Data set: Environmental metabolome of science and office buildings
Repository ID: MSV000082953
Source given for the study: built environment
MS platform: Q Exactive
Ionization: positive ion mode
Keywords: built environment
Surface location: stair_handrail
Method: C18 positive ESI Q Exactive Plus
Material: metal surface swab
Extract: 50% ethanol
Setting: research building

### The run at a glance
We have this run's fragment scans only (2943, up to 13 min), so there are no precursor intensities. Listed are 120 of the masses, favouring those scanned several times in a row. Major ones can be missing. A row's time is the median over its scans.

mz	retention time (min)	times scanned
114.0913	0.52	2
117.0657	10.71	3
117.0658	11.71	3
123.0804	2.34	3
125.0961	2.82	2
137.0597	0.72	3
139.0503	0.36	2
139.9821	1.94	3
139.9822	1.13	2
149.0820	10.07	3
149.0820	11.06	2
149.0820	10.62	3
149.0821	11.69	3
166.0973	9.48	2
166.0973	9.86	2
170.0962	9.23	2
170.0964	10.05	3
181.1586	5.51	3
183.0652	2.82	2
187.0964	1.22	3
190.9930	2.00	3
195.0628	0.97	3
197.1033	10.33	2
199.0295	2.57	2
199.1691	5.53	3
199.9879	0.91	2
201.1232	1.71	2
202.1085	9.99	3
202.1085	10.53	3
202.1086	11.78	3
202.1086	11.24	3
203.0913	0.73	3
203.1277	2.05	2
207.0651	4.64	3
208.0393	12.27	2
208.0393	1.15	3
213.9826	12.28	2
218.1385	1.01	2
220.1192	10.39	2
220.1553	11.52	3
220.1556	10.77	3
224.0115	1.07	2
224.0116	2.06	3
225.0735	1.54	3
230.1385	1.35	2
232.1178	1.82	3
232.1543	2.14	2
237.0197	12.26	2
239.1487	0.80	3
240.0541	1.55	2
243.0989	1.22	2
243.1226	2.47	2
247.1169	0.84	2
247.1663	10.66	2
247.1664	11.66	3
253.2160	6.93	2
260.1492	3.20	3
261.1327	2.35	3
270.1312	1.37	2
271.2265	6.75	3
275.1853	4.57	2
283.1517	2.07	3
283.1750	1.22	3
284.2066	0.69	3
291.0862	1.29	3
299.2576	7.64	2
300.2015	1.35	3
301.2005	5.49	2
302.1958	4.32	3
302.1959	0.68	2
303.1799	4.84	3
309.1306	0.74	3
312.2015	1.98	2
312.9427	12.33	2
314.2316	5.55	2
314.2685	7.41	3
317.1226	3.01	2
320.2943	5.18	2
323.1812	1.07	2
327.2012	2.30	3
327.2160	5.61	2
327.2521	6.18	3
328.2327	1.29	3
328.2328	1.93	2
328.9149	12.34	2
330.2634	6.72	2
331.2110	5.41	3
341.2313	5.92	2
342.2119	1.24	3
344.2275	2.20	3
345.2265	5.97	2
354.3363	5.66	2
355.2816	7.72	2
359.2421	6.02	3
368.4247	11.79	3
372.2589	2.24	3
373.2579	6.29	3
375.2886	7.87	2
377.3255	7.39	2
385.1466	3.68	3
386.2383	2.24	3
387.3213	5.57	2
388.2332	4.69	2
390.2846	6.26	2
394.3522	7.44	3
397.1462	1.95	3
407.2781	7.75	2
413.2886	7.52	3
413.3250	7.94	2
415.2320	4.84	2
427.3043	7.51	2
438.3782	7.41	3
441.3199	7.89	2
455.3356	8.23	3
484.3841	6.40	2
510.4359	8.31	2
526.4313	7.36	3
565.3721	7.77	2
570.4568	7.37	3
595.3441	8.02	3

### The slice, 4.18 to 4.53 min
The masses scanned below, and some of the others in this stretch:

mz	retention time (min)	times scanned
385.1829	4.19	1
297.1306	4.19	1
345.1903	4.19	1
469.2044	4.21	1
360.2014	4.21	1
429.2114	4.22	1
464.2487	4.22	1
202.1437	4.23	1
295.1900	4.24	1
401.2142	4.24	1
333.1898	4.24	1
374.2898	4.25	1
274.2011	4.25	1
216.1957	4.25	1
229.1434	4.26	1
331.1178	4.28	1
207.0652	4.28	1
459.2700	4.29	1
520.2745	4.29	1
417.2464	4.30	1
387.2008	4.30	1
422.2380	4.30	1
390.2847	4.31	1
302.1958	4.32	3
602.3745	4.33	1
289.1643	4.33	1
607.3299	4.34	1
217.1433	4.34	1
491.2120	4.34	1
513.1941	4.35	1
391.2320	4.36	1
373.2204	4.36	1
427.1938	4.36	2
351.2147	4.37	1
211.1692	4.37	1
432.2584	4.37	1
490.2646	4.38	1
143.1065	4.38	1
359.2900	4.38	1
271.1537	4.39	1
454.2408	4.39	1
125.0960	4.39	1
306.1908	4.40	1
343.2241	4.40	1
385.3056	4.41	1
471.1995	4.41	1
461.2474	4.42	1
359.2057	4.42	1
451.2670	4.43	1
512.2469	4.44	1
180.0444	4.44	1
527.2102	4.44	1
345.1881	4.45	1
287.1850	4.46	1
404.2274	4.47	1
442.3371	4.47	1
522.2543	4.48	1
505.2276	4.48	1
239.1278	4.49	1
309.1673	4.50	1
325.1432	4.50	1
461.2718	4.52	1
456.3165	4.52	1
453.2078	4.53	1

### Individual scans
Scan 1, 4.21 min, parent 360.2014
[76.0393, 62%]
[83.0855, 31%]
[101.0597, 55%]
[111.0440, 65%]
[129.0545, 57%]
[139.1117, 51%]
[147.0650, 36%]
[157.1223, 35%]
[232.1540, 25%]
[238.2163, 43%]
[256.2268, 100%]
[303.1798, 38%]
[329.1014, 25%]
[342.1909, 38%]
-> Ion C17H30NO7+, likely [M+H]+ of C17H29NO7; structure open.
Peak assignments:
m/z 342.1909 C17H28NO6+ (H2O lost)
m/z 303.1798 C15H27O6+ (C2H3NO lost)
m/z 238.2163 C15H28NO+
m/z 232.1540 C11H22NO4+
m/z 157.1223 C9H17O2+
m/z 147.0650 C6H11O4+
m/z 139.1117 C9H15O+
m/z 129.0545 C6H9O3+
m/z 111.0440 C6H7O2+
m/z 101.0597 C5H9O2+
m/z 83.0855 C6H11+
m/z 76.0393 C2H6NO2+

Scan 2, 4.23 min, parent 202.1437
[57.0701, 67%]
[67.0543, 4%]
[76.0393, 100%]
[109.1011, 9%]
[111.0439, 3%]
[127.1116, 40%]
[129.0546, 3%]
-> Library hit: Capryloylglycine; C10H19NO3; [M+H]+; CCCCCCCC(O)=NCC(=O)O.
Peak assignments:
m/z 127.1116 C8H15O+ (C2H5NO2 lost)
m/z 109.1011 C8H13+ (C2H7NO3 lost)
m/z 76.0393 C2H6NO2+
m/z 67.0543 C5H7+
m/z 57.0701 C4H9+ (piece *CCCC)

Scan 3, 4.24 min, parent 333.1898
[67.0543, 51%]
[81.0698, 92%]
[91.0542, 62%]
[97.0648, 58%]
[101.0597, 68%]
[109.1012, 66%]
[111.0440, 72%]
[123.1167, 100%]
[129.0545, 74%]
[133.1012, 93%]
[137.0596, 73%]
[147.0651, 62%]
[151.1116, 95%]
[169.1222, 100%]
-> Ion C16H29O7+, likely [M+H]+ of C16H28O7; structure open.
Peak assignments:
m/z 169.1222 C10H17O2+
m/z 151.1116 C10H15O+
m/z 147.0651 C6H11O4+
m/z 137.0596 C8H9O2+
m/z 133.1012 C10H13+
m/z 129.0545 C6H9O3+
m/z 123.1167 C9H15+
m/z 111.0440 C6H7O2+
m/z 109.1012 C8H13+
m/z 101.0597 C5H9O2+
m/z 97.0648 C6H9O+
m/z 91.0542 C7H7+
m/z 81.0698 C6H9+
m/z 67.0543 C5H7+

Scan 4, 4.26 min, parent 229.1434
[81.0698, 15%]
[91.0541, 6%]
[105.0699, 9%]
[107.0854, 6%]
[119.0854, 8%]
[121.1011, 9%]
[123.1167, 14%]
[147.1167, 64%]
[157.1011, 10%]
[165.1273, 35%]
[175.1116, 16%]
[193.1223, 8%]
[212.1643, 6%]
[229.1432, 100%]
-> FA 12:2;O2, C12H20O4, [M+H]+ (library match).
Peak assignments:
m/z 229.1432 precursor
m/z 193.1223 C12H17O2+ (2 H2O lost)
m/z 175.1116 C12H15O+ (3 H2O lost)
m/z 165.1273 C11H17O+ (CH2O2 + H2O lost)
m/z 157.1011 C12H13+
m/z 147.1167 C11H15+
m/z 123.1167 C9H15+
m/z 121.1011 C9H13+
m/z 119.0854 C9H11+
m/z 107.0854 C8H11+
m/z 105.0699 C8H9+
m/z 91.0541 C7H7+
m/z 81.0698 C6H9+

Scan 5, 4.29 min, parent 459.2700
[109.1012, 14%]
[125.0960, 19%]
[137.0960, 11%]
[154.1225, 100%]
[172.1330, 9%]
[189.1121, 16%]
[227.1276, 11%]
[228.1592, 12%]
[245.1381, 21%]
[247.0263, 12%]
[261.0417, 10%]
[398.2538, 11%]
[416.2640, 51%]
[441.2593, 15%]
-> Ion C22H39N2O8+, likely [M+H]+ of C22H38N2O8; structure open.
Peak assignments:
m/z 441.2593 C22H37N2O7+ (H2O lost)
m/z 416.2640 C21H38NO7+ (HNCO lost)
m/z 398.2538 C21H36NO6+ (CH3NO2 lost)
m/z 245.1381 C12H21O5+
m/z 228.1592 C12H22NO3+
m/z 227.1276 C12H19O4+
m/z 189.1121 C9H17O4+
m/z 172.1330 C9H18NO2+
m/z 154.1225 C9H16NO+
m/z 137.0960 C9H13O+
m/z 125.0960 C8H13O+
m/z 109.1012 C8H13+

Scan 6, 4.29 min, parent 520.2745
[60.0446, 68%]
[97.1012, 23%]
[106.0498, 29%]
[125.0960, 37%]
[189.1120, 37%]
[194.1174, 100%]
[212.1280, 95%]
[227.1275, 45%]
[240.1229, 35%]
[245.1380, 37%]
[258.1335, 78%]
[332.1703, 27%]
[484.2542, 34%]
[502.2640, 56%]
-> Ion formula probably C24H42NO11+.
Peak assignments:
m/z 502.2640 C24H40NO10+ (H2O lost)
m/z 484.2542 C24H38NO9+ (2 H2O lost)
m/z 332.1703 C15H26NO7+
m/z 258.1335 C12H20NO5+
m/z 245.1380 C12H21O5+
m/z 240.1229 C12H18NO4+
m/z 227.1275 C12H19O4+
m/z 212.1280 C11H18NO3+
m/z 194.1174 C11H16NO2+
m/z 189.1120 C9H17O4+
m/z 125.0960 C8H13O+
m/z 106.0498 C3H8NO3+
m/z 97.1012 C7H13+
m/z 60.0446 C2H6NO+

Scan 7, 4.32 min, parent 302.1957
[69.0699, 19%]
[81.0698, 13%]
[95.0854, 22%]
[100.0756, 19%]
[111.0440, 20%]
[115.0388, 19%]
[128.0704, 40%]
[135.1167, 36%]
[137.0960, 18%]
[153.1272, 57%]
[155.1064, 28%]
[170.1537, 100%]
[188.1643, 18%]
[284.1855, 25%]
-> Ion formula C15H28NO5+; adduct and structure open.
Peak assignments:
m/z 284.1855 C15H26NO4+ (H2O lost)
m/z 188.1643 C10H22NO2+
m/z 170.1537 C10H20NO+
m/z 155.1064 C9H15O2+
m/z 153.1272 C10H17O+
m/z 137.0960 C9H13O+
m/z 135.1167 C10H15+
m/z 128.0704 C6H10NO2+
m/z 115.0388 C5H7O3+
m/z 111.0440 C6H7O2+
m/z 100.0756 C5H10NO+
m/z 95.0854 C7H11+
m/z 81.0698 C6H9+
m/z 69.0699 C5H9+

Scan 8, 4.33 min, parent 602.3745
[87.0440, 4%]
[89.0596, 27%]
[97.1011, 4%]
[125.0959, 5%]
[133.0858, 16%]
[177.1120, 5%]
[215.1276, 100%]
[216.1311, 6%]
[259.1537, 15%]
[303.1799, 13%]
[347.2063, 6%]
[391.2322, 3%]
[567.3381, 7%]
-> Ion C27H56NO13+, likely [M+NH4]+ of C27H52O13; structure open.
Peak assignments:
m/z 567.3381 C27H51O12+ (H2O + NH3 lost)
m/z 303.1799 C15H27O6+
m/z 259.1537 C13H23O5+
m/z 215.1276 C11H19O4+
m/z 177.1120 C8H17O4+
m/z 133.0858 C6H13O3+
m/z 125.0959 C8H13O+
m/z 89.0596 C4H9O2+
m/z 87.0440 C4H7O2+
Structure candidates for C27H52O13 [M+NH4]+, most likely first:
0.15 O=C(O)CCCCCCCC(=O)OCCOCCOCCOCCOCCOCCOCCOCCOCCO (in silico)
0.07 O=C(CCCCCCCC(=O)OCCOCCOCCOCCOCCO)OCCOCCOCCOCCO (in silico)
0.78 something else

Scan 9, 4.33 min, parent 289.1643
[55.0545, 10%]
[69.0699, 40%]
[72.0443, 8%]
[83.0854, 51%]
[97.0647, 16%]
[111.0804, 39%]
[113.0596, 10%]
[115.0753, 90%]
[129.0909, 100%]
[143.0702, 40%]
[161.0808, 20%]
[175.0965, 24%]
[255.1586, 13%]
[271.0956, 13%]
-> Ion C14H25O6+, likely [M+H]+ of C14H24O6; structure open.
Peak assignments:
m/z 175.0965 C8H15O4+
m/z 161.0808 C7H13O4+
m/z 143.0702 C7H11O3+
m/z 129.0909 C7H13O2+
m/z 115.0753 C6H11O2+
m/z 113.0596 C6H9O2+
m/z 111.0804 C7H11O+
m/z 97.0647 C6H9O+
m/z 83.0854 C6H11+
m/z 69.0699 C5H9+
m/z 55.0545 C4H7+

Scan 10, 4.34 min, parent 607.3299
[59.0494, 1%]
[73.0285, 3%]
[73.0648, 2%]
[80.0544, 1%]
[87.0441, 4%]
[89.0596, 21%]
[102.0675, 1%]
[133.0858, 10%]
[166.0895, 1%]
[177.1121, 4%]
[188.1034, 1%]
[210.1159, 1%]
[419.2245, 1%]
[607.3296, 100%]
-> Comes out with scan 8, and together they fit one molecule, C27H52O13, as [M+NH4]+ there and [M+Na]+ here. That would make the ion C27H52NaO13+.
Peak assignments:
m/z 607.3296 precursor
m/z 419.2245 C18H36NaO9+
m/z 177.1121 C8H17O4+
m/z 133.0858 C6H13O3+
m/z 89.0596 C4H9O2+
m/z 87.0441 C4H7O2+
m/z 73.0648 C4H9O+
m/z 73.0285 C3H5O2+
m/z 59.0494 C3H7O+

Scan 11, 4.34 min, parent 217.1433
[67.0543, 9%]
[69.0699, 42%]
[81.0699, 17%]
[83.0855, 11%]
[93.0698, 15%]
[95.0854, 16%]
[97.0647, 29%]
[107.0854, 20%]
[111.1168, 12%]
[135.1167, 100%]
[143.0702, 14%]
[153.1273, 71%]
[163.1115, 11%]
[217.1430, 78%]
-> Ion formula C11H21O4+; adduct and structure open.
Peak assignments:
m/z 217.1430 precursor
m/z 163.1115 C11H15O+ (3 H2O lost)
m/z 153.1273 C10H17O+ (CH2O2 + H2O lost)
m/z 143.0702 C7H11O3+ (C4H10O lost)
m/z 135.1167 C10H15+
m/z 111.1168 C8H15+
m/z 107.0854 C8H11+
m/z 97.0647 C6H9O+
m/z 95.0854 C7H11+
m/z 93.0698 C7H9+
m/z 83.0855 C6H11+
m/z 81.0699 C6H9+
m/z 69.0699 C5H9+
m/z 67.0543 C5H7+

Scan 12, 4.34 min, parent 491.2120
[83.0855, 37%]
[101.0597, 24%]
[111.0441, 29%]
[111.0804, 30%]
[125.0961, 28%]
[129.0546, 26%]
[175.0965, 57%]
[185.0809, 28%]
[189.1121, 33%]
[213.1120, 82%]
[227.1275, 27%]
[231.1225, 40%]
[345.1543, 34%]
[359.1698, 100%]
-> The ion is best explained as C22H35O12+.
Peak assignments:
m/z 359.1698 C17H27O8+
m/z 345.1543 C16H25O8+
m/z 231.1225 C11H19O5+
m/z 227.1275 C12H19O4+
m/z 213.1120 C11H17O4+
m/z 189.1121 C9H17O4+
m/z 185.0809 C9H13O4+
m/z 175.0965 C8H15O4+
m/z 129.0546 C6H9O3+
m/z 125.0961 C8H13O+
m/z 111.0804 C7H11O+
m/z 111.0441 C6H7O2+
m/z 101.0597 C5H9O2+
m/z 83.0855 C6H11+

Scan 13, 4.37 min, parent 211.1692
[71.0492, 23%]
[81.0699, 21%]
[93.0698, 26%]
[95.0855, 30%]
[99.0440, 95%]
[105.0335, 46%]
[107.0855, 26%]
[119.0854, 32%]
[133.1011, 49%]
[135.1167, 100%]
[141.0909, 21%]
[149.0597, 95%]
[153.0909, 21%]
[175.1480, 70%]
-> Ion C13H23O2+, likely [M+H]+ of C13H22O2; structure open.
Peak assignments:
m/z 175.1480 C13H19+ (2 H2O lost)
m/z 153.0909 C9H13O2+ (C4H10 lost)
m/z 141.0909 C8H13O2+ (C5H10 lost)
m/z 135.1167 C10H15+ (C3H8O2 lost)
m/z 133.1011 C10H13+
m/z 107.0855 C8H11+
m/z 99.0440 C5H7O2+
m/z 95.0855 C7H11+
m/z 93.0698 C7H9+
m/z 81.0699 C6H9+
m/z 71.0492 C4H7O+

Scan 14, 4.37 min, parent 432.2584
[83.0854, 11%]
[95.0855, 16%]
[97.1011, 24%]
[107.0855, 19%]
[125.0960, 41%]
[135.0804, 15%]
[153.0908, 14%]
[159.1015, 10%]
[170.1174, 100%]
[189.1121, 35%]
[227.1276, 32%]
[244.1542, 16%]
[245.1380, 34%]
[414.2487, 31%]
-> Ion formula C21H38NO8+; adduct and structure open.
Peak assignments:
m/z 414.2487 C21H36NO7+ (H2O lost)
m/z 245.1380 C12H21O5+
m/z 244.1542 C12H22NO4+
m/z 227.1276 C12H19O4+
m/z 189.1121 C9H17O4+
m/z 170.1174 C9H16NO2+
m/z 159.1015 C8H15O3+
m/z 153.0908 C9H13O2+
m/z 135.0804 C9H11O+
m/z 125.0960 C8H13O+
m/z 107.0855 C8H11+
m/z 97.1011 C7H13+
m/z 95.0855 C7H11+
m/z 83.0854 C6H11+

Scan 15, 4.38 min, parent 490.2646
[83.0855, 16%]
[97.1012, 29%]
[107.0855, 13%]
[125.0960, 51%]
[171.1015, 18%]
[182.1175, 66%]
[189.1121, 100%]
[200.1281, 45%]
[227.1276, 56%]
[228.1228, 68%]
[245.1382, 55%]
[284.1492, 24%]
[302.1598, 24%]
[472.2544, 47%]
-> Ion formula C23H40NO10+; adduct and structure open.
Peak assignments:
m/z 472.2544 C23H38NO9+ (H2O lost)
m/z 302.1598 C14H24NO6+
m/z 284.1492 C14H22NO5+
m/z 245.1382 C12H21O5+
m/z 228.1228 C11H18NO4+
m/z 227.1276 C12H19O4+
m/z 200.1281 C10H18NO3+
m/z 189.1121 C9H17O4+
m/z 182.1175 C10H16NO2+
m/z 171.1015 C9H15O3+
m/z 125.0960 C8H13O+
m/z 107.0855 C8H11+
m/z 97.1012 C7H13+
m/z 83.0855 C6H11+

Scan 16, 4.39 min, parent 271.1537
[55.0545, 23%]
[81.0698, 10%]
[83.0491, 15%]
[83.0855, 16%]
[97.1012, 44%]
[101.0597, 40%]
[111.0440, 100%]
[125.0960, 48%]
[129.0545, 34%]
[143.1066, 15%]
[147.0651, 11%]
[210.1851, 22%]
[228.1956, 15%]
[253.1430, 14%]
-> Appears at about the same time as scan 9, and the two masses fit one molecule, C14H24O6, as [M+H]+ there and [M+H-H2O]+ here. So this ion is probably C14H23O5+.
Peak assignments:
m/z 253.1430 C14H21O4+ (H2O lost)
m/z 147.0651 C6H11O4+
m/z 143.1066 C8H15O2+
m/z 129.0545 C6H9O3+
m/z 125.0960 C8H13O+
m/z 111.0440 C6H7O2+
m/z 101.0597 C5H9O2+
m/z 97.1012 C7H13+
m/z 83.0855 C6H11+
m/z 83.0491 C5H7O+
m/z 81.0698 C6H9+
m/z 55.0545 C4H7+

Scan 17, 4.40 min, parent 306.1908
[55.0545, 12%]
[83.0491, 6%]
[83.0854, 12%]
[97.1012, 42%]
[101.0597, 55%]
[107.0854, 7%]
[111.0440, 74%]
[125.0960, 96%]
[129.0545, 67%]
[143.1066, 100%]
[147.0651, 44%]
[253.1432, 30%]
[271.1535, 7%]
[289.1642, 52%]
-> Comes out with scan 9, and together they fit one molecule, C14H24O6, as [M+H]+ there and [M+NH4]+ here. [M+NH4]+ of C14H24O6; a weak lead is Mono(2-ethyl-5-carboxypentyl) adipate, CCC(CCCC(=O)O)COC(=O)CCCCC(=O)O or something close to it.
Peak assignments:
m/z 289.1642 C14H25O6+ (NH3 lost)
m/z 271.1535 C14H23O5+ (H2O + NH3 lost)
m/z 253.1432 C14H21O4+ (2 H2O + NH3 lost)
m/z 147.0651 C6H11O4+
m/z 143.1066 C8H15O2+
m/z 129.0545 C6H9O3+
m/z 125.0960 C8H13O+
m/z 111.0440 C6H7O2+
m/z 107.0854 C8H11+
m/z 101.0597 C5H9O2+
m/z 97.1012 C7H13+
m/z 83.0854 C6H11+
m/z 83.0491 C5H7O+
m/z 55.0545 C4H7+
Structure candidates for C14H24O6 [M+NH4]+, most likely first:
0.11 Mono(2-ethyl-5-carboxypentyl) adipate, CCC(CCCC(=O)O)COC(=O)CCCCC(=O)O
0.04 2-hydroxy-2-(4-hydroxyheptyl)-1,3-dioxonane-4,9-dione, CCCC(O)CCCC1(O)OC(=O)CCCCC(=O)O1
0.85 something else

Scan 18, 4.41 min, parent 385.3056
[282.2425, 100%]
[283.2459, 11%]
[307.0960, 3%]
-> Ion C21H41N2O4+, likely [M+H]+ of C21H40N2O4; structure open. Likely class: Carboxylic acids and derivatives.
Peak assignments:
m/z 282.2425 C17H32NO2+

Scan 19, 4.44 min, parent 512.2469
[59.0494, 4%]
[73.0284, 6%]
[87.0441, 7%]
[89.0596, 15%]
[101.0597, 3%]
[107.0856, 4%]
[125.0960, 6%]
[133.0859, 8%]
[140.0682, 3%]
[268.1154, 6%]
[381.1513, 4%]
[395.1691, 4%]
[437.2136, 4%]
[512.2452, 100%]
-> Ion C23H39NNaO10+, likely [M+Na]+ of C23H39NO10; structure open. Another ion of the same compound would help confirm this.
Peak assignments:
m/z 512.2452 precursor
m/z 437.2136 C21H34NaO8+ (C2H5NO2 lost)
m/z 395.1691 C20H27O8+
m/z 381.1513 C17H26NaO8+
m/z 268.1154 C11H19NNaO5+
m/z 140.0682 C5H11NNaO2+
m/z 133.0859 C6H13O3+
m/z 125.0960 C8H13O+
m/z 107.0856 C8H11+
m/z 101.0597 C5H9O2+
m/z 89.0596 C4H9O2+
m/z 87.0441 C4H7O2+
m/z 73.0284 C3H5O2+
m/z 59.0494 C3H7O+

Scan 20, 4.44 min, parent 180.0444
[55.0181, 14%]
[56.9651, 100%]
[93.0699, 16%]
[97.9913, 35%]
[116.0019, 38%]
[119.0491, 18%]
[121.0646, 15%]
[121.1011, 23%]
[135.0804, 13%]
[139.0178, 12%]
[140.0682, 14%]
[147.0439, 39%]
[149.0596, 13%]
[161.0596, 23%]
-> Probably not a sample metabolite as such: calcium adduct ion, CaC6H10N3O+. This scan alone may not settle the call.

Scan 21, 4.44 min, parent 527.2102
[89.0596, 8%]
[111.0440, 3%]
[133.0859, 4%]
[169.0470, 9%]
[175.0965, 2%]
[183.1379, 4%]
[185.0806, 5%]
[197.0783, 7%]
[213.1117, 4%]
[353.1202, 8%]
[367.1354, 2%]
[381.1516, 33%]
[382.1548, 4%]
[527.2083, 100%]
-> Ion formula probably C23H36NaO12+.
Peak assignments:
m/z 527.2083 precursor
m/z 381.1516 C17H26NaO8+
m/z 367.1354 C16H24NaO8+
m/z 353.1202 C15H22NaO8+
m/z 213.1117 C11H17O4+
m/z 197.0783 C8H14NaO4+
m/z 185.0806 C9H13O4+
m/z 183.1379 C11H19O2+
m/z 175.0965 C8H15O4+
m/z 169.0470 C6H10NaO4+
m/z 133.0859 C6H13O3+
m/z 111.0440 C6H7O2+
m/z 89.0596 C4H9O2+

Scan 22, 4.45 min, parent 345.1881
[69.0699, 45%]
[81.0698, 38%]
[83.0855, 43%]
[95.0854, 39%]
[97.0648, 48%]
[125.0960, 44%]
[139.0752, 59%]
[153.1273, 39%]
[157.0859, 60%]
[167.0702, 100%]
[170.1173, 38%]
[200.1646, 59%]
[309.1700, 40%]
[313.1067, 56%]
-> Ion formula probably C17H29O7+.
Peak assignments:
m/z 309.1700 C17H25O5+ (2 H2O lost)
m/z 167.0702 C9H11O3+
m/z 157.0859 C8H13O3+
m/z 153.1273 C10H17O+
m/z 139.0752 C8H11O2+
m/z 125.0960 C8H13O+
m/z 97.0648 C6H9O+
m/z 95.0854 C7H11+
m/z 83.0855 C6H11+
m/z 81.0698 C6H9+
m/z 69.0699 C5H9+

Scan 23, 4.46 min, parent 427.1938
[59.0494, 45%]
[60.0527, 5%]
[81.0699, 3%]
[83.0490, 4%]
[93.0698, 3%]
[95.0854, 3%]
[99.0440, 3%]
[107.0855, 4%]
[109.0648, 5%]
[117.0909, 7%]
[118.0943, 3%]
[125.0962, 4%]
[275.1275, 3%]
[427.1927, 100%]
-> Ion formula probably C19H32NaO9+. This spectrum alone may not be enough to confirm it.
Peak assignments:
m/z 427.1927 precursor
m/z 275.1275 C16H19O4+
m/z 125.0962 C8H13O+
m/z 117.0909 C6H13O2+
m/z 109.0648 C7H9O+
m/z 107.0855 C8H11+
m/z 99.0440 C5H7O2+
m/z 95.0854 C7H11+
m/z 93.0698 C7H9+
m/z 83.0490 C5H7O+
m/z 81.0699 C6H9+
m/z 59.0494 C3H7O+

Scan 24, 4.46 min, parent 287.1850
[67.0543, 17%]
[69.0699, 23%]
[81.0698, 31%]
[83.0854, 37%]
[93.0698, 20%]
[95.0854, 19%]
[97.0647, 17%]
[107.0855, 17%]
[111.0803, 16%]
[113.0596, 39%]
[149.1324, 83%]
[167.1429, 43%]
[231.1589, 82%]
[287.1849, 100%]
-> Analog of Dodecanedioic acid (O=C(O)CCCCCCCCCCC(=O)O); mass difference +56.0262, +C3H4O. Formula C15H26O5, [M+H]+. Treat the relationship as a lead only.
Peak assignments:
m/z 287.1849 precursor
m/z 231.1589 C12H23O4+ (C3H4O lost)
m/z 167.1429 C11H19O+
m/z 149.1324 C11H17+
m/z 113.0596 C6H9O2+
m/z 111.0803 C7H11O+
m/z 107.0855 C8H11+
m/z 97.0647 C6H9O+
m/z 95.0854 C7H11+
m/z 93.0698 C7H9+
m/z 83.0854 C6H11+
m/z 81.0698 C6H9+
m/z 69.0699 C5H9+
m/z 67.0543 C5H7+

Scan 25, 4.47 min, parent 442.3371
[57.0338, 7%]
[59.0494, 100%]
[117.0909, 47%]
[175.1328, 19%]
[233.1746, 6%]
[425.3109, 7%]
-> Likely PPG (7), CC(O)COC(C)COC(C)COC(C)COC(C)COC(C)COC(C)CO (C21H44O8, [M+NH4]+). Likely class: Organooxygen compounds.
Peak assignments:
m/z 425.3109 C21H45O8+ (NH3 lost)
m/z 233.1746 C12H25O4+
m/z 175.1328 C9H19O3+
m/z 117.0909 C6H13O2+
m/z 59.0494 C3H7O+
m/z 57.0338 C3H5O+
Structure candidates for C21H44O8 [M+NH4]+, most likely first:
0.86 PPG (7), CC(O)COC(C)COC(C)COC(C)COC(C)COC(C)COC(C)CO
0.03 CC(O)COCC(C)OCC(C)OCC(C)OCC(C)OCC(C)OCC(C)O
0.11 something else

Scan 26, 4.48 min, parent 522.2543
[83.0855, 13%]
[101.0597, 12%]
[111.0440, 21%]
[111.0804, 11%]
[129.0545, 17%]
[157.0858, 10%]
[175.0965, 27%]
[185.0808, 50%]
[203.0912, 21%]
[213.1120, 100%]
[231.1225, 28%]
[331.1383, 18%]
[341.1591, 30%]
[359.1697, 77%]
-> Ion formula probably C23H40NO12+.
Peak assignments:
m/z 359.1697 C17H27O8+
m/z 341.1591 C17H25O7+
m/z 331.1383 C15H23O8+
m/z 231.1225 C11H19O5+
m/z 213.1120 C11H17O4+
m/z 203.0912 C9H15O5+
m/z 185.0808 C9H13O4+
m/z 175.0965 C8H15O4+
m/z 157.0858 C8H13O3+
m/z 129.0545 C6H9O3+
m/z 111.0804 C7H11O+
m/z 111.0440 C6H7O2+
m/z 101.0597 C5H9O2+
m/z 83.0855 C6H11+

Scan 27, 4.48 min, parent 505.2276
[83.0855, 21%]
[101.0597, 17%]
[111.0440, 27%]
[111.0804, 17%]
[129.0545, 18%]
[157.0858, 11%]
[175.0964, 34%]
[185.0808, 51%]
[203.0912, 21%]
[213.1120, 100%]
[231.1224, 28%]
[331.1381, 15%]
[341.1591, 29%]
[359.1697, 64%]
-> Ion formula probably C23H37O12+.
Peak assignments:
m/z 359.1697 C17H27O8+
m/z 341.1591 C17H25O7+
m/z 331.1381 C15H23O8+
m/z 231.1224 C11H19O5+
m/z 213.1120 C11H17O4+
m/z 203.0912 C9H15O5+
m/z 185.0808 C9H13O4+
m/z 175.0964 C8H15O4+
m/z 157.0858 C8H13O3+
m/z 129.0545 C6H9O3+
m/z 111.0804 C7H11O+
m/z 111.0440 C6H7O2+
m/z 101.0597 C5H9O2+
m/z 83.0855 C6H11+

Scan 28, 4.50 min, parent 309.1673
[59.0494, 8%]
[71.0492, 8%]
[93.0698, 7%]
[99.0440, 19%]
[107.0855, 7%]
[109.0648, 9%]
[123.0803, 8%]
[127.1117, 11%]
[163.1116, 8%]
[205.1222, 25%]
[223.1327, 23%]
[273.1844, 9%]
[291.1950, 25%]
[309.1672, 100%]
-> Appears at about the same time as scan 24, and together they fit one molecule, C15H26O5, as [M+H]+ there and [M+Na]+ here. So this ion is probably C15H26NaO5+.
Peak assignments:
m/z 309.1672 precursor
m/z 223.1327 C13H19O3+
m/z 205.1222 C13H17O2+
m/z 163.1116 C11H15O+
m/z 127.1117 C8H15O+
m/z 123.0803 C8H11O+
m/z 109.0648 C7H9O+
m/z 107.0855 C8H11+
m/z 99.0440 C5H7O2+
m/z 93.0698 C7H9+
m/z 71.0492 C4H7O+
m/z 59.0494 C3H7O+

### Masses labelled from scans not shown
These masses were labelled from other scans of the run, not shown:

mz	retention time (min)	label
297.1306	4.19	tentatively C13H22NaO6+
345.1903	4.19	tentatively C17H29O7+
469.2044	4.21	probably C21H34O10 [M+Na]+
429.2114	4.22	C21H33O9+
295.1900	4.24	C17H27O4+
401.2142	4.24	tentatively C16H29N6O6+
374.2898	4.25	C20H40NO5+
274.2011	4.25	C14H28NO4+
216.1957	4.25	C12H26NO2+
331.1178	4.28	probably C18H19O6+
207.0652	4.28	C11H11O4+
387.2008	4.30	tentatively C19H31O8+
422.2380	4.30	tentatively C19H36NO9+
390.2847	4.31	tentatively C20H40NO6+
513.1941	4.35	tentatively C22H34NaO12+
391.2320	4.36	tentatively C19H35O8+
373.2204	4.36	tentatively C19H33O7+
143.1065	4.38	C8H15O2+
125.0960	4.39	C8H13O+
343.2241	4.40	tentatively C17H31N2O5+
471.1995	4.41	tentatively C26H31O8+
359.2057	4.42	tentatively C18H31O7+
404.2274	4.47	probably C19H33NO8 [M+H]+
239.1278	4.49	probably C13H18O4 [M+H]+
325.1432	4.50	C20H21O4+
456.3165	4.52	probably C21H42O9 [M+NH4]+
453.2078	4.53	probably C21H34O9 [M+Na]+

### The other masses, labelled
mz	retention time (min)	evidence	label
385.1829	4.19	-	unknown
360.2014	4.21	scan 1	probably C17H29NO7 [M+H]+
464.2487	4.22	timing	probably [M+NH4]+ of the molecule that gives 469.2044 (C21H34O10)
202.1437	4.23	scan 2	putatively Capryloylglycine, C10H19NO3 [M+H]+
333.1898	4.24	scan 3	probably C16H28O7 [M+H]+
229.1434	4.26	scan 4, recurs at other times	putatively FA 12:2;O2, C12H20O4 [M+H]+ (perhaps background, or a peak's tail)
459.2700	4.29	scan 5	probably C22H38N2O8 [M+H]+
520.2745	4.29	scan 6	tentatively C24H42NO11+
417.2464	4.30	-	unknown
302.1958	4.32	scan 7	C15H28NO5+
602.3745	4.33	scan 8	probably C27H52O13 [M+NH4]+
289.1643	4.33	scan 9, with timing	probably [M+H]+ of the molecule that gives 306.1908 (tentatively Mono(2-ethyl-5-carboxypentyl) adipate or an isomer), usually a lab contaminant
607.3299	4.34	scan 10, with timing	probably [M+Na]+ of the molecule that gives 602.3745 (C27H52O13)
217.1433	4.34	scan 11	C11H21O4+
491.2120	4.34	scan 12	C22H35O12+
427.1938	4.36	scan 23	tentatively C19H32NaO9+
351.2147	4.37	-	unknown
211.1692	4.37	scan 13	probably C13H22O2 [M+H]+
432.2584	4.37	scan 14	C21H38NO8+
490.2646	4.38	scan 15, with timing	probably [M+H]+ of the molecule that gives 512.2469 (C23H39NO10)
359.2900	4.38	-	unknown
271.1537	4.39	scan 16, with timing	probably [M+H-H2O]+ of the molecule that gives 306.1908 (tentatively Mono(2-ethyl-5-carboxypentyl) adipate or an isomer), usually a lab contaminant
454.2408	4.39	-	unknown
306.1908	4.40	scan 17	tentatively Mono(2-ethyl-5-carboxypentyl) adipate or an isomer, C14H24O6 [M+NH4]+, usually a lab contaminant
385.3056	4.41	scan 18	probably C21H40N2O4 [M+H]+
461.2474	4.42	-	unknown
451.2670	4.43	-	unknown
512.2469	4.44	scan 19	probably C23H39NO10 [M+Na]+
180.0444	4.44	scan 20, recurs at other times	probably a calcium adduct ion (perhaps background, or a peak's tail)
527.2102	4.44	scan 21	tentatively C23H36NaO12+
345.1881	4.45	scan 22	tentatively C17H29O7+
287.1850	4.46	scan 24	probably C15H26O5 [M+H]+
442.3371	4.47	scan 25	likely PPG (7), C21H44O8 [M+NH4]+, usually a lab contaminant
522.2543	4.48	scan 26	tentatively C23H40NO12+
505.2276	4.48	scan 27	tentatively C23H37O12+
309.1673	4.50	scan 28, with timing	probably [M+Na]+ of the molecule that gives 287.1850 (C15H26O5)
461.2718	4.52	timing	probably [M+Na]+ of the molecule that gives 456.3165 (C21H42O9)

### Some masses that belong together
- At 4.21 min, 2 masses probably come from one molecule, C21H34O10: 469.2044 [M+Na]+ and 464.2487 [M+NH4]+.
- At 4.33 min, 2 masses probably come from one molecule, C27H52O13: 602.3745 [M+NH4]+ and 607.3299 [M+Na]+.
- At 4.40 min, 3 masses probably come from one molecule, tentatively Mono(2-ethyl-5-carboxypentyl) adipate or an isomer (C14H24O6), usually a lab contaminant: 306.1908 [M+NH4]+, 289.1643 [M+H]+ and 271.1537 [M+H-H2O]+.
- At 4.44 min, 2 masses probably come from one molecule, C23H39NO10: 512.2469 [M+Na]+ and 490.2646 [M+H]+.
- At 4.46 min, 2 masses probably come from one molecule, C15H26O5: 287.1850 [M+H]+ and 309.1673 [M+Na]+.
- At 4.52 min, 2 masses probably come from one molecule, C21H42O9: 456.3165 [M+NH4]+ and 461.2718 [M+Na]+.